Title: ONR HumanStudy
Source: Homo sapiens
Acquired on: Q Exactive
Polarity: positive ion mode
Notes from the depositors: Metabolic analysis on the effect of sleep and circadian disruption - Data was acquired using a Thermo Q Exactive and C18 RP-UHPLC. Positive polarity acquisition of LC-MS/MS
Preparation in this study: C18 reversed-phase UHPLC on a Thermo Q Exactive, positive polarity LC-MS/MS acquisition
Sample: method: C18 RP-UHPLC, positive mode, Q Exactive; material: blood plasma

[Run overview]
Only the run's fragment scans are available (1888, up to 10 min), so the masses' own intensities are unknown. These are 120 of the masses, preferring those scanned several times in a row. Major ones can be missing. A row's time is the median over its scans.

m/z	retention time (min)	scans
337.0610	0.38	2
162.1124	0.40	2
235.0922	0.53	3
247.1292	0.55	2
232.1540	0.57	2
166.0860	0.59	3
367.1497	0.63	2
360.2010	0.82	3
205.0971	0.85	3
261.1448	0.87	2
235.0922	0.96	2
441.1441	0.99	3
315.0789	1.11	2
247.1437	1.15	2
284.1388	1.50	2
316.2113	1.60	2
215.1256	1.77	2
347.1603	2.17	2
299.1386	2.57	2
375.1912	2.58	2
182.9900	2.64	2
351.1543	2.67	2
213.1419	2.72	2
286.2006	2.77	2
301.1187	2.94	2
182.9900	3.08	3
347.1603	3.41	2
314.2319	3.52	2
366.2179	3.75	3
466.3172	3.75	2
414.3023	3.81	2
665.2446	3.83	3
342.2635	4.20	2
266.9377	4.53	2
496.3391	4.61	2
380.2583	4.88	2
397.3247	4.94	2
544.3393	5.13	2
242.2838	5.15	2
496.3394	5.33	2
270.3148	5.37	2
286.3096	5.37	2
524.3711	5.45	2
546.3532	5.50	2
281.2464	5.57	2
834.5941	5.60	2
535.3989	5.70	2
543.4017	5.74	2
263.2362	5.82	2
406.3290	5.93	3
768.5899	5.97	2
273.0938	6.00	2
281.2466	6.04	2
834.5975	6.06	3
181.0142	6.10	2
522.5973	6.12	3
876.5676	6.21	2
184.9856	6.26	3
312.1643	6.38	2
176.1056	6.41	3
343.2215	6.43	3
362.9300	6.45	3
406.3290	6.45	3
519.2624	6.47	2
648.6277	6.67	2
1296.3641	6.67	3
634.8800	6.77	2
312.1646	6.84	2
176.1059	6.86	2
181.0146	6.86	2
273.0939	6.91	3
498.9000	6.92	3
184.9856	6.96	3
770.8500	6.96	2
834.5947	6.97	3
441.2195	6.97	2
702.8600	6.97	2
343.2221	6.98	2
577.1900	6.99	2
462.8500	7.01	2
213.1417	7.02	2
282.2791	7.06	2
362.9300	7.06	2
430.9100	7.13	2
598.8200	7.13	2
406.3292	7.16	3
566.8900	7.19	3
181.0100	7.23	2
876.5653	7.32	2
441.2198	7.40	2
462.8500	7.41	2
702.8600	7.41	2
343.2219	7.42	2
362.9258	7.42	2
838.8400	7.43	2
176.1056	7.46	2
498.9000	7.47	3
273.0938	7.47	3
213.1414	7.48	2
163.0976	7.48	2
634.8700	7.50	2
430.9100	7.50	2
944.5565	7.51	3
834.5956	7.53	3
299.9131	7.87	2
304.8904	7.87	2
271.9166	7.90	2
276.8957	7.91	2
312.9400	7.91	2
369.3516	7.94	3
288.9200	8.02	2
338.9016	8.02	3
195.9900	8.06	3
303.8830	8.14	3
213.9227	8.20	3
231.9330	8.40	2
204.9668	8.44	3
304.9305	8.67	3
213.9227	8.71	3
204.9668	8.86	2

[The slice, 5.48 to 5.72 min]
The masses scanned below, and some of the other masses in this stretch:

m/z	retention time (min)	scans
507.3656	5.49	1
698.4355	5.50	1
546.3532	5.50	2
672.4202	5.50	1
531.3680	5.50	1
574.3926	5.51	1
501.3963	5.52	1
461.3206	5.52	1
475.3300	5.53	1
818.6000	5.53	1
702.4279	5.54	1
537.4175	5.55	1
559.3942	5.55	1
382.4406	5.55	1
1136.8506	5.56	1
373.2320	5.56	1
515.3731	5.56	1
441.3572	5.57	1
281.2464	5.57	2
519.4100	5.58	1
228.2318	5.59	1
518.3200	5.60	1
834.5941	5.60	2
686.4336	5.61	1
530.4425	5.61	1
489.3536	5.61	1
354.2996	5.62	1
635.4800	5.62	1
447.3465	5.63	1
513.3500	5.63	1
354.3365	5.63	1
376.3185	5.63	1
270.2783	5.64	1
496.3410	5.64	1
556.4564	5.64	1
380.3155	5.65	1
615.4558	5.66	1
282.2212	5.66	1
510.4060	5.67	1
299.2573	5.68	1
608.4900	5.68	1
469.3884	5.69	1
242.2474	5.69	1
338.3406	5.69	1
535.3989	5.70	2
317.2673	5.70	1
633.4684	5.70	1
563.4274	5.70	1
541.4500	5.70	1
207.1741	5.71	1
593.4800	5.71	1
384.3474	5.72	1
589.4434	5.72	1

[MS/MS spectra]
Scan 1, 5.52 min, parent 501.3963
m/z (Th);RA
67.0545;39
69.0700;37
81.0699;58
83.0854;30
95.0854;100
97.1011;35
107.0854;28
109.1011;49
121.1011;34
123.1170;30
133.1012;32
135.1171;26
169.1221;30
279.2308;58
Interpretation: Best ion formula, uncertain: C32H53O4+. This scan alone may not settle the call.
Fragment ions: m/z 279.2308 C18H31O2+; m/z 169.1221 C10H17O2+; m/z 135.1171 C10H15+; m/z 133.1012 C10H13+; m/z 123.1170 C9H15+; m/z 121.1011 C9H13+; m/z 109.1011 C8H13+; m/z 107.0854 C8H11+; m/z 97.1011 C7H13+; m/z 95.0854 C7H11+; m/z 83.0854 C6H11+; m/z 81.0699 C6H9+; m/z 69.0700 C5H9+; m/z 67.0545 C5H7+

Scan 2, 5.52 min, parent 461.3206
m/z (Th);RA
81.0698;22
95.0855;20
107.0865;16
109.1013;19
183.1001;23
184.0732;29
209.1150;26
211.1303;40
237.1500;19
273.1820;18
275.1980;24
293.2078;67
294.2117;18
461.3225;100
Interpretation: By mass alone: 109.1013 C8H13+, 95.0855 C7H11+, 81.0698 C6H9+.

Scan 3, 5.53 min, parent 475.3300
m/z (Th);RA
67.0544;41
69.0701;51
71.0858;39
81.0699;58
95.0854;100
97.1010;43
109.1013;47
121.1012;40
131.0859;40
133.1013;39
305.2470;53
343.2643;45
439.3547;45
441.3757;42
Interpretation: Mass differences fit HCl to 439.3547. By mass alone: 133.1013 C10H13+, 131.0859 C10H11+, 121.1012 C9H13+, 109.1013 C8H13+, 97.1010 C7H13+, 95.0854 C7H11+, 81.0699 C6H9+, 71.0858 C5H11+, 69.0701 C5H9+, 67.0544 C5H7+.

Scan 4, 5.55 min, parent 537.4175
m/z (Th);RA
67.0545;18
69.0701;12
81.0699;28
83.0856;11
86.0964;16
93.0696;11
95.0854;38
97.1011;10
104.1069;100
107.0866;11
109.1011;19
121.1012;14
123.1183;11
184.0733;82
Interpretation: By mass alone: 121.1012 C9H13+, 109.1011 C8H13+, 104.1069 C5H14NO+, 97.1011 C7H13+, 95.0854 C7H11+, 93.0696 C7H9+, 86.0964 C5H12N+, 83.0856 C6H11+, 81.0699 C6H9+, 69.0701 C5H9+, 67.0545 C5H7+.

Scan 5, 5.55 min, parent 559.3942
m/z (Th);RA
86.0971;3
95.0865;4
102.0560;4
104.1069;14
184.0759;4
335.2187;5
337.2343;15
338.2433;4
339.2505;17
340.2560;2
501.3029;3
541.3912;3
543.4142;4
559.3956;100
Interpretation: By mass alone: 104.1069 C5H14NO+, 86.0971 C5H12N+. Candidate ion formulas, none certain: C29H55N2O8+, score 0.16.

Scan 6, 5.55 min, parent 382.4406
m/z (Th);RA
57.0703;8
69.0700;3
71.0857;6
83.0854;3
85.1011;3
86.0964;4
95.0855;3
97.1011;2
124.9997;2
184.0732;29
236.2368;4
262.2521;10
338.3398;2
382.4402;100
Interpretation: By mass alone: 97.1011 C7H13+, 95.0855 C7H11+, 86.0964 C5H12N+, 85.1011 C6H13+, 83.0854 C6H11+, 71.0857 C5H11+, 69.0700 C5H9+, 57.0703 C4H9+.

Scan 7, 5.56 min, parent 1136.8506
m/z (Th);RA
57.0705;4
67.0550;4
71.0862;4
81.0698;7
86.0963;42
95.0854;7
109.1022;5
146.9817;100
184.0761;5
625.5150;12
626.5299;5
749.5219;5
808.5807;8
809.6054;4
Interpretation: By mass alone: 95.0854 C7H11+, 86.0963 C5H12N+, 81.0698 C6H9+.

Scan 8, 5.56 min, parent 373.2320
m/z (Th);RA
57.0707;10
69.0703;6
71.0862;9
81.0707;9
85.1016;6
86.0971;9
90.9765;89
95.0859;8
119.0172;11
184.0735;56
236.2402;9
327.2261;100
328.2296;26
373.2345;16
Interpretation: Mass differences fit CH2O2 to 327.2261. By mass alone: 95.0859 C7H11+, 86.0971 C5H12N+, 85.1016 C6H13+, 81.0707 C6H9+, 71.0862 C5H11+, 69.0703 C5H9+, 57.0707 C4H9+.

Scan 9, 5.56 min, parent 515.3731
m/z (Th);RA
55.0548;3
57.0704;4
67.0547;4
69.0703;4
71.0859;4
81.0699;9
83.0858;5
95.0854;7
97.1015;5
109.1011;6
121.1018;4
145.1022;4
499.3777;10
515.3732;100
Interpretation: Candidate ion formulas, none certain: C32H51O5+, score 0.76. Assuming C32H51O5+: peaks explained: 121.1018 C9H13+, 109.1011 C8H13+, 97.1015 C7H13+, 95.0854 C7H11+, 83.0858 C6H11+, 81.0699 C6H9+, 71.0859 C5H11+, 69.0703 C5H9+, 67.0547 C5H7+, 57.0704 C4H9+, 55.0548 C4H7+.

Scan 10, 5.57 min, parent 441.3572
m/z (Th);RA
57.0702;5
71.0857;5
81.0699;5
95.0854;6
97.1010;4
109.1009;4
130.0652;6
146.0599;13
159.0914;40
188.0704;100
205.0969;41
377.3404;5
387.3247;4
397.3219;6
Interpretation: Ion formula C26H49O5+; adduct and structure open. This scan alone may not settle the call. Some main peaks are unassigned, so the spectrum may be mixed.

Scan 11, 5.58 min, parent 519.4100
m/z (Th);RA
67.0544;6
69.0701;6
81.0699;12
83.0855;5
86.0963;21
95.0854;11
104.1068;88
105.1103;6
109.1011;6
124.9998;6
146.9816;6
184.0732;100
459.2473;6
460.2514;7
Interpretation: By mass alone: 109.1011 C8H13+, 104.1068 C5H14NO+, 95.0854 C7H11+, 86.0963 C5H12N+, 83.0855 C6H11+, 81.0699 C6H9+, 69.0701 C5H9+, 67.0544 C5H7+.

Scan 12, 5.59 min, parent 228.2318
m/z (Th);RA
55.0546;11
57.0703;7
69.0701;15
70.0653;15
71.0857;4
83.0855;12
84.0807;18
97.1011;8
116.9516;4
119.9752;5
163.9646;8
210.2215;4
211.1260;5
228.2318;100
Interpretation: Likely formula C14H29NO ([M+H]+, ion C14H30NO+).
Fragment ions: m/z 228.2318 C14H30NO+ (precursor); m/z 210.2215 C14H28N+ loss of H2O; m/z 97.1011 C7H13+ loss of C7H17NO; m/z 84.0807 C5H10N+ loss of C9H20O; m/z 83.0855 C6H11+ loss of C8H19NO; m/z 71.0857 C5H11+ loss of C9H19NO; m/z 70.0653 C4H8N+ loss of C10H22O; m/z 69.0701 C5H9+ loss of C9H21NO; m/z 57.0703 C4H9+ loss of C10H21NO; m/z 55.0546 C4H7+ loss of C10H23NO

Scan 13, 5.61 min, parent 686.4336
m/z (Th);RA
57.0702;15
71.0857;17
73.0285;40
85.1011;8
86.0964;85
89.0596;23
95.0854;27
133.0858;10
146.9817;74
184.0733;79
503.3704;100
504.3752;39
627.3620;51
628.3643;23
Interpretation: Probably PC 26:1;O, C34H66NO9P, as [M+Na]+. This scan alone may not settle the call.
Fragment ions: m/z 627.3620 C31H57NaO9P+ loss of C3H9N; m/z 146.9817 C2H5NaO4P+; m/z 95.0854 C7H11+; m/z 86.0964 C5H12N+; m/z 85.1011 C6H13+; m/z 73.0285 C3H5O2+; m/z 71.0857 C5H11+; m/z 57.0702 C4H9+

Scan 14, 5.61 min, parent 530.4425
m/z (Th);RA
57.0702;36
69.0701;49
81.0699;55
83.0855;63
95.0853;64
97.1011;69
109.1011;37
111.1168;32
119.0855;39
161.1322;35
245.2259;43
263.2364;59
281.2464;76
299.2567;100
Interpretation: Candidate ion formulas, none certain: C30H60NO6+, score 0.78. Assuming C30H60NO6+: fragments: 299.2567 C18H35O3+, 281.2464 C18H33O2+, 263.2364 C18H31O+, 245.2259 C18H29+, 161.1322 C12H17+, 119.0855 C9H11+, 111.1168 C8H15+, 109.1011 C8H13+, 97.1011 C7H13+, 95.0853 C7H11+, 83.0855 C6H11+, 81.0699 C6H9+, 69.0701 C5H9+, 57.0702 C4H9+.

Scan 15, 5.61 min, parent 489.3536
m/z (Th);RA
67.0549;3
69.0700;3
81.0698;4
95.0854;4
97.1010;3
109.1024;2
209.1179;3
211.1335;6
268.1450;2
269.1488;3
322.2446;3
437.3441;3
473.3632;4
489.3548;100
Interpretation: Best ion formula, uncertain: C28H50NaO5+. This ion alone may not settle the call.
Fragment ions: m/z 489.3548 C28H50NaO5+ (precursor); m/z 211.1335 C12H19O3+; m/z 209.1179 C12H17O3+; m/z 97.1010 C7H13+; m/z 95.0854 C7H11+; m/z 81.0698 C6H9+; m/z 69.0700 C5H9+; m/z 67.0549 C5H7+

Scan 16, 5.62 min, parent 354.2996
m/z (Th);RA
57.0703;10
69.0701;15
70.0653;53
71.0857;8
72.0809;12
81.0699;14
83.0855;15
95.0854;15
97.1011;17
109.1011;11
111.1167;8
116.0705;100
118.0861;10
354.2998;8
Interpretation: [M+H]+ of C21H39NO3; probably N-Palmitoyl proline, CCCCCCCCCCCCCCCC(=O)N1CCCC1C(=O)O or a near isomer. Class: Carboxylic acids and derivatives.
Fragment ions: m/z 354.2998 C21H40NO3+ (precursor); m/z 118.0861 C5H12NO2+; m/z 116.0705 C5H10NO2+; m/z 111.1167 C8H15+; m/z 109.1011 C8H13+; m/z 97.1011 C7H13+; m/z 95.0854 C7H11+; m/z 83.0855 C6H11+; m/z 81.0699 C6H9+; m/z 72.0809 C4H10N+; m/z 71.0857 C5H11+; m/z 70.0653 C4H8N+; m/z 69.0701 C5H9+; m/z 57.0703 C4H9+

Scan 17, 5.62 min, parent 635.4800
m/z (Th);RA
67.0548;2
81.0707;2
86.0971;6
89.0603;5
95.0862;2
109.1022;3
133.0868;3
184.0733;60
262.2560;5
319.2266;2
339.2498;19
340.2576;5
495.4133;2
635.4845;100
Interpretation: By mass alone: 89.0603 C4H9O2+, 86.0971 C5H12N+.

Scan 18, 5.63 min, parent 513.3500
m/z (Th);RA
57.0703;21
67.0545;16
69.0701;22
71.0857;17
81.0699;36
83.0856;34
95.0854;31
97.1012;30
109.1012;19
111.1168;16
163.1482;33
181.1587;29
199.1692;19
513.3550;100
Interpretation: By mass alone: 163.1482 C12H19+, 111.1168 C8H15+, 109.1012 C8H13+, 97.1012 C7H13+, 95.0854 C7H11+, 83.0856 C6H11+, 81.0699 C6H9+, 71.0857 C5H11+, 69.0701 C5H9+, 67.0545 C5H7+, 57.0703 C4H9+.

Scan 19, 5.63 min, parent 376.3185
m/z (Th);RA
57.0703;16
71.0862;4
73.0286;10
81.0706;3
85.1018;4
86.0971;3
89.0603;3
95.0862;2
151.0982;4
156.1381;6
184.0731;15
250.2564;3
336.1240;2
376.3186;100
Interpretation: By mass alone: 95.0862 C7H11+, 89.0603 C4H9O2+, 86.0971 C5H12N+, 85.1018 C6H13+, 81.0706 C6H9+, 73.0286 C3H5O2+, 71.0862 C5H11+, 57.0703 C4H9+.

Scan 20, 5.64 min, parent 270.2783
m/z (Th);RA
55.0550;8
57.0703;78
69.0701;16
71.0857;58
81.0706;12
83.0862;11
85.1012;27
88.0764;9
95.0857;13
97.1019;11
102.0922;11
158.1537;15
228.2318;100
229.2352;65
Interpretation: Mass differences fit C3H6 to 228.2318. By mass alone: 102.0922 C5H12NO+, 97.1019 C7H13+, 88.0764 C4H10NO+, 85.1012 C6H13+, 83.0862 C6H11+, 71.0857 C5H11+, 69.0701 C5H9+, 57.0703 C4H9+, 55.0550 C4H7+.

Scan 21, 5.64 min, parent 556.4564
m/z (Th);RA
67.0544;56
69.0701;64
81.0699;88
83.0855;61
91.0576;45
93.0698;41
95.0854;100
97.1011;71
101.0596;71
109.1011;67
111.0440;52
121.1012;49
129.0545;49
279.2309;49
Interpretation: Best ion formula, uncertain: C32H62NO6+.
Fragment ions: m/z 279.2309 C18H31O2+; m/z 129.0545 C6H9O3+; m/z 121.1012 C9H13+; m/z 111.0440 C6H7O2+; m/z 109.1011 C8H13+; m/z 101.0596 C5H9O2+; m/z 97.1011 C7H13+; m/z 95.0854 C7H11+; m/z 93.0698 C7H9+; m/z 83.0855 C6H11+; m/z 81.0699 C6H9+; m/z 69.0701 C5H9+; m/z 67.0544 C5H7+

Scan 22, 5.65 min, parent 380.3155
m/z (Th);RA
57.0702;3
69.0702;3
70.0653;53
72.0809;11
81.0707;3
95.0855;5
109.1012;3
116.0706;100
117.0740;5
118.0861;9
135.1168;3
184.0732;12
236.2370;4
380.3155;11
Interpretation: Tentatively the lipid FA 18:2 amide of valine (C23H41NO3, [M+H]+).
Fragment ions: m/z 380.3155 C23H42NO3+ (precursor); m/z 118.0861 C5H12NO2+; m/z 116.0706 C5H10NO2+; m/z 95.0855 C7H11+; m/z 72.0809 C4H10N+; m/z 70.0653 C4H8N+

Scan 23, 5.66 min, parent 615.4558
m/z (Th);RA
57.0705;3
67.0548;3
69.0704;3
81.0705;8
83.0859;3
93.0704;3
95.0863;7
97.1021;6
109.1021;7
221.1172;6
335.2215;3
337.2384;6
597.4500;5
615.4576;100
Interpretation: By mass alone: 109.1021 C8H13+, 97.1021 C7H13+, 95.0863 C7H11+, 93.0704 C7H9+, 83.0859 C6H11+, 81.0705 C6H9+, 69.0704 C5H9+, 67.0548 C5H7+, 57.0705 C4H9+.

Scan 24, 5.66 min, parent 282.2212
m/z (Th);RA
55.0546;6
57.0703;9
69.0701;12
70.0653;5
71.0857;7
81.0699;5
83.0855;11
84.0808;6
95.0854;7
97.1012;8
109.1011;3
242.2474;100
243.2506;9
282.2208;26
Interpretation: Best ion formula, uncertain: C20H28N+. This spectrum alone may not be enough to confirm it. Some main peaks are unassigned, so the spectrum may be mixed.

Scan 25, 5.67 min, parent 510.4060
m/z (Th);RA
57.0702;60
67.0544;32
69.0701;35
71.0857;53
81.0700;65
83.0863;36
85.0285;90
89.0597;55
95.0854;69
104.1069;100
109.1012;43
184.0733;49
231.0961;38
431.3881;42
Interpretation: By mass alone: 109.1012 C8H13+, 104.1069 C5H14NO+, 95.0854 C7H11+, 89.0597 C4H9O2+, 85.0285 C4H5O2+, 83.0863 C6H11+, 81.0700 C6H9+, 71.0857 C5H11+, 69.0701 C5H9+, 67.0544 C5H7+, 57.0702 C4H9+.

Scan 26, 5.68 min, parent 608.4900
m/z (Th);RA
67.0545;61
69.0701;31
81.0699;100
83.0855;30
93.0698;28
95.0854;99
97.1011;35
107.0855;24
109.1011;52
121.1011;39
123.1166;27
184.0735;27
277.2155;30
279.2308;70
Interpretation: By mass alone: 123.1166 C9H15+, 121.1011 C9H13+, 109.1011 C8H13+, 107.0855 C8H11+, 97.1011 C7H13+, 95.0854 C7H11+, 93.0698 C7H9+, 83.0855 C6H11+, 81.0699 C6H9+, 69.0701 C5H9+, 67.0545 C5H7+. Candidate ion formulas, none certain: C36H66NO6+, score 0.45.

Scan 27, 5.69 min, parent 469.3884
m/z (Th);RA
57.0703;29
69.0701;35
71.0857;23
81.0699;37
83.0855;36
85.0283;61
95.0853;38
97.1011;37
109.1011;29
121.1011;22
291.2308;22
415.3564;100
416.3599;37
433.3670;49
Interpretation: Mass differences fit 2 H2O to 433.3670, 3 H2O to 415.3564. Candidate ion formulas, none certain: C28H53O5+, score 0.54. If right, neutral C28H52O5, [M+H]+. Assuming C28H53O5+: fragment formulas: 433.3670 C28H49O3+, 415.3564 C28H47O2+, 121.1011 C9H13+, 109.1011 C8H13+, 97.1011 C7H13+, 95.0853 C7H11+, 85.0283 C4H5O2+, 83.0855 C6H11+, 81.0699 C6H9+, 71.0857 C5H11+, 69.0701 C5H9+, 57.0703 C4H9+.

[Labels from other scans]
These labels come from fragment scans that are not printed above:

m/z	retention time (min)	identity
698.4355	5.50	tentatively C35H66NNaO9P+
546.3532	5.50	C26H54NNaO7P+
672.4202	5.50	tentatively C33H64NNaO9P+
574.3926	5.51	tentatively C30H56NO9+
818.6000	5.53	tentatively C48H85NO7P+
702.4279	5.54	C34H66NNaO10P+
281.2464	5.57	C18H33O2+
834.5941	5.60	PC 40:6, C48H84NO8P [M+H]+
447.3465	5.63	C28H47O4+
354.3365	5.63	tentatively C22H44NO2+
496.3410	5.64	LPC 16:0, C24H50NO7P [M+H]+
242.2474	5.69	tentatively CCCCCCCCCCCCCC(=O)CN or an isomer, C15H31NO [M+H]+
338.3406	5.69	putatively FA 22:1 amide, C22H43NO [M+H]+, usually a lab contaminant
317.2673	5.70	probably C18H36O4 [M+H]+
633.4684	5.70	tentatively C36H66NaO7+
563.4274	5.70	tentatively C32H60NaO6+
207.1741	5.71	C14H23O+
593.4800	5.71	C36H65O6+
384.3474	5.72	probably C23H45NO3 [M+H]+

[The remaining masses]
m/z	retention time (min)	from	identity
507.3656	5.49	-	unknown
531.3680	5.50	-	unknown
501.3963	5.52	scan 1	tentatively C32H53O4+
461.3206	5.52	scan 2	unknown
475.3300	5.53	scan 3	unknown
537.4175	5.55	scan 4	unknown
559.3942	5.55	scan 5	unknown
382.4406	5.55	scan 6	unknown
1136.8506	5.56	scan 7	unknown
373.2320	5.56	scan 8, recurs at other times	unknown (perhaps background, or a peak's tail)
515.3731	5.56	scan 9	unknown
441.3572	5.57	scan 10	probably C26H49O5+ (the spectrum may be mixed)
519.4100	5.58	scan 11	unknown
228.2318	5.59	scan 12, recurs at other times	probably C14H29NO [M+H]+ (perhaps background, or a peak's tail)
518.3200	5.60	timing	probably [M+Na]+ of the molecule that gives 496.3410 (LPC 16:0)
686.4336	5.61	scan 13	likely PC 26:1;O, C34H66NO9P [M+Na]+
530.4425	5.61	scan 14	unknown
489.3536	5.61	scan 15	tentatively C28H50NaO5+
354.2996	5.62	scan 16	likely N-Palmitoyl proline or an isomer, C21H39NO3 [M+H]+
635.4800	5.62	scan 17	unknown
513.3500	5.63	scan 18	unknown
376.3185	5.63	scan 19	unknown
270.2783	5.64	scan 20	unknown
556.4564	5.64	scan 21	tentatively C32H62NO6+
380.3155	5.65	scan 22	tentatively FA 18:2 amide of valine, C23H41NO3 [M+H]+
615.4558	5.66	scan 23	unknown
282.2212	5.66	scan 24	tentatively C20H28N+ (the spectrum may be mixed)
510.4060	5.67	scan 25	unknown
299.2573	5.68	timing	probably [M+H-H2O]+ of the molecule that gives 317.2673 (C18H36O4)
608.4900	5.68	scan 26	unknown
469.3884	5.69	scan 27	unknown
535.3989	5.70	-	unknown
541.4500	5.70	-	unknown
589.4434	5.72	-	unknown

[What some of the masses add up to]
- At 5.64 min, 2 masses probably come from one molecule, LPC 16:0 (C24H50NO7P): 496.3410 [M+H]+ and 518.3200 [M+Na]+.
- At 5.70 min, 2 masses probably come from one molecule, C18H36O4: 317.2673 [M+H]+ and 299.2573 [M+H-H2O]+.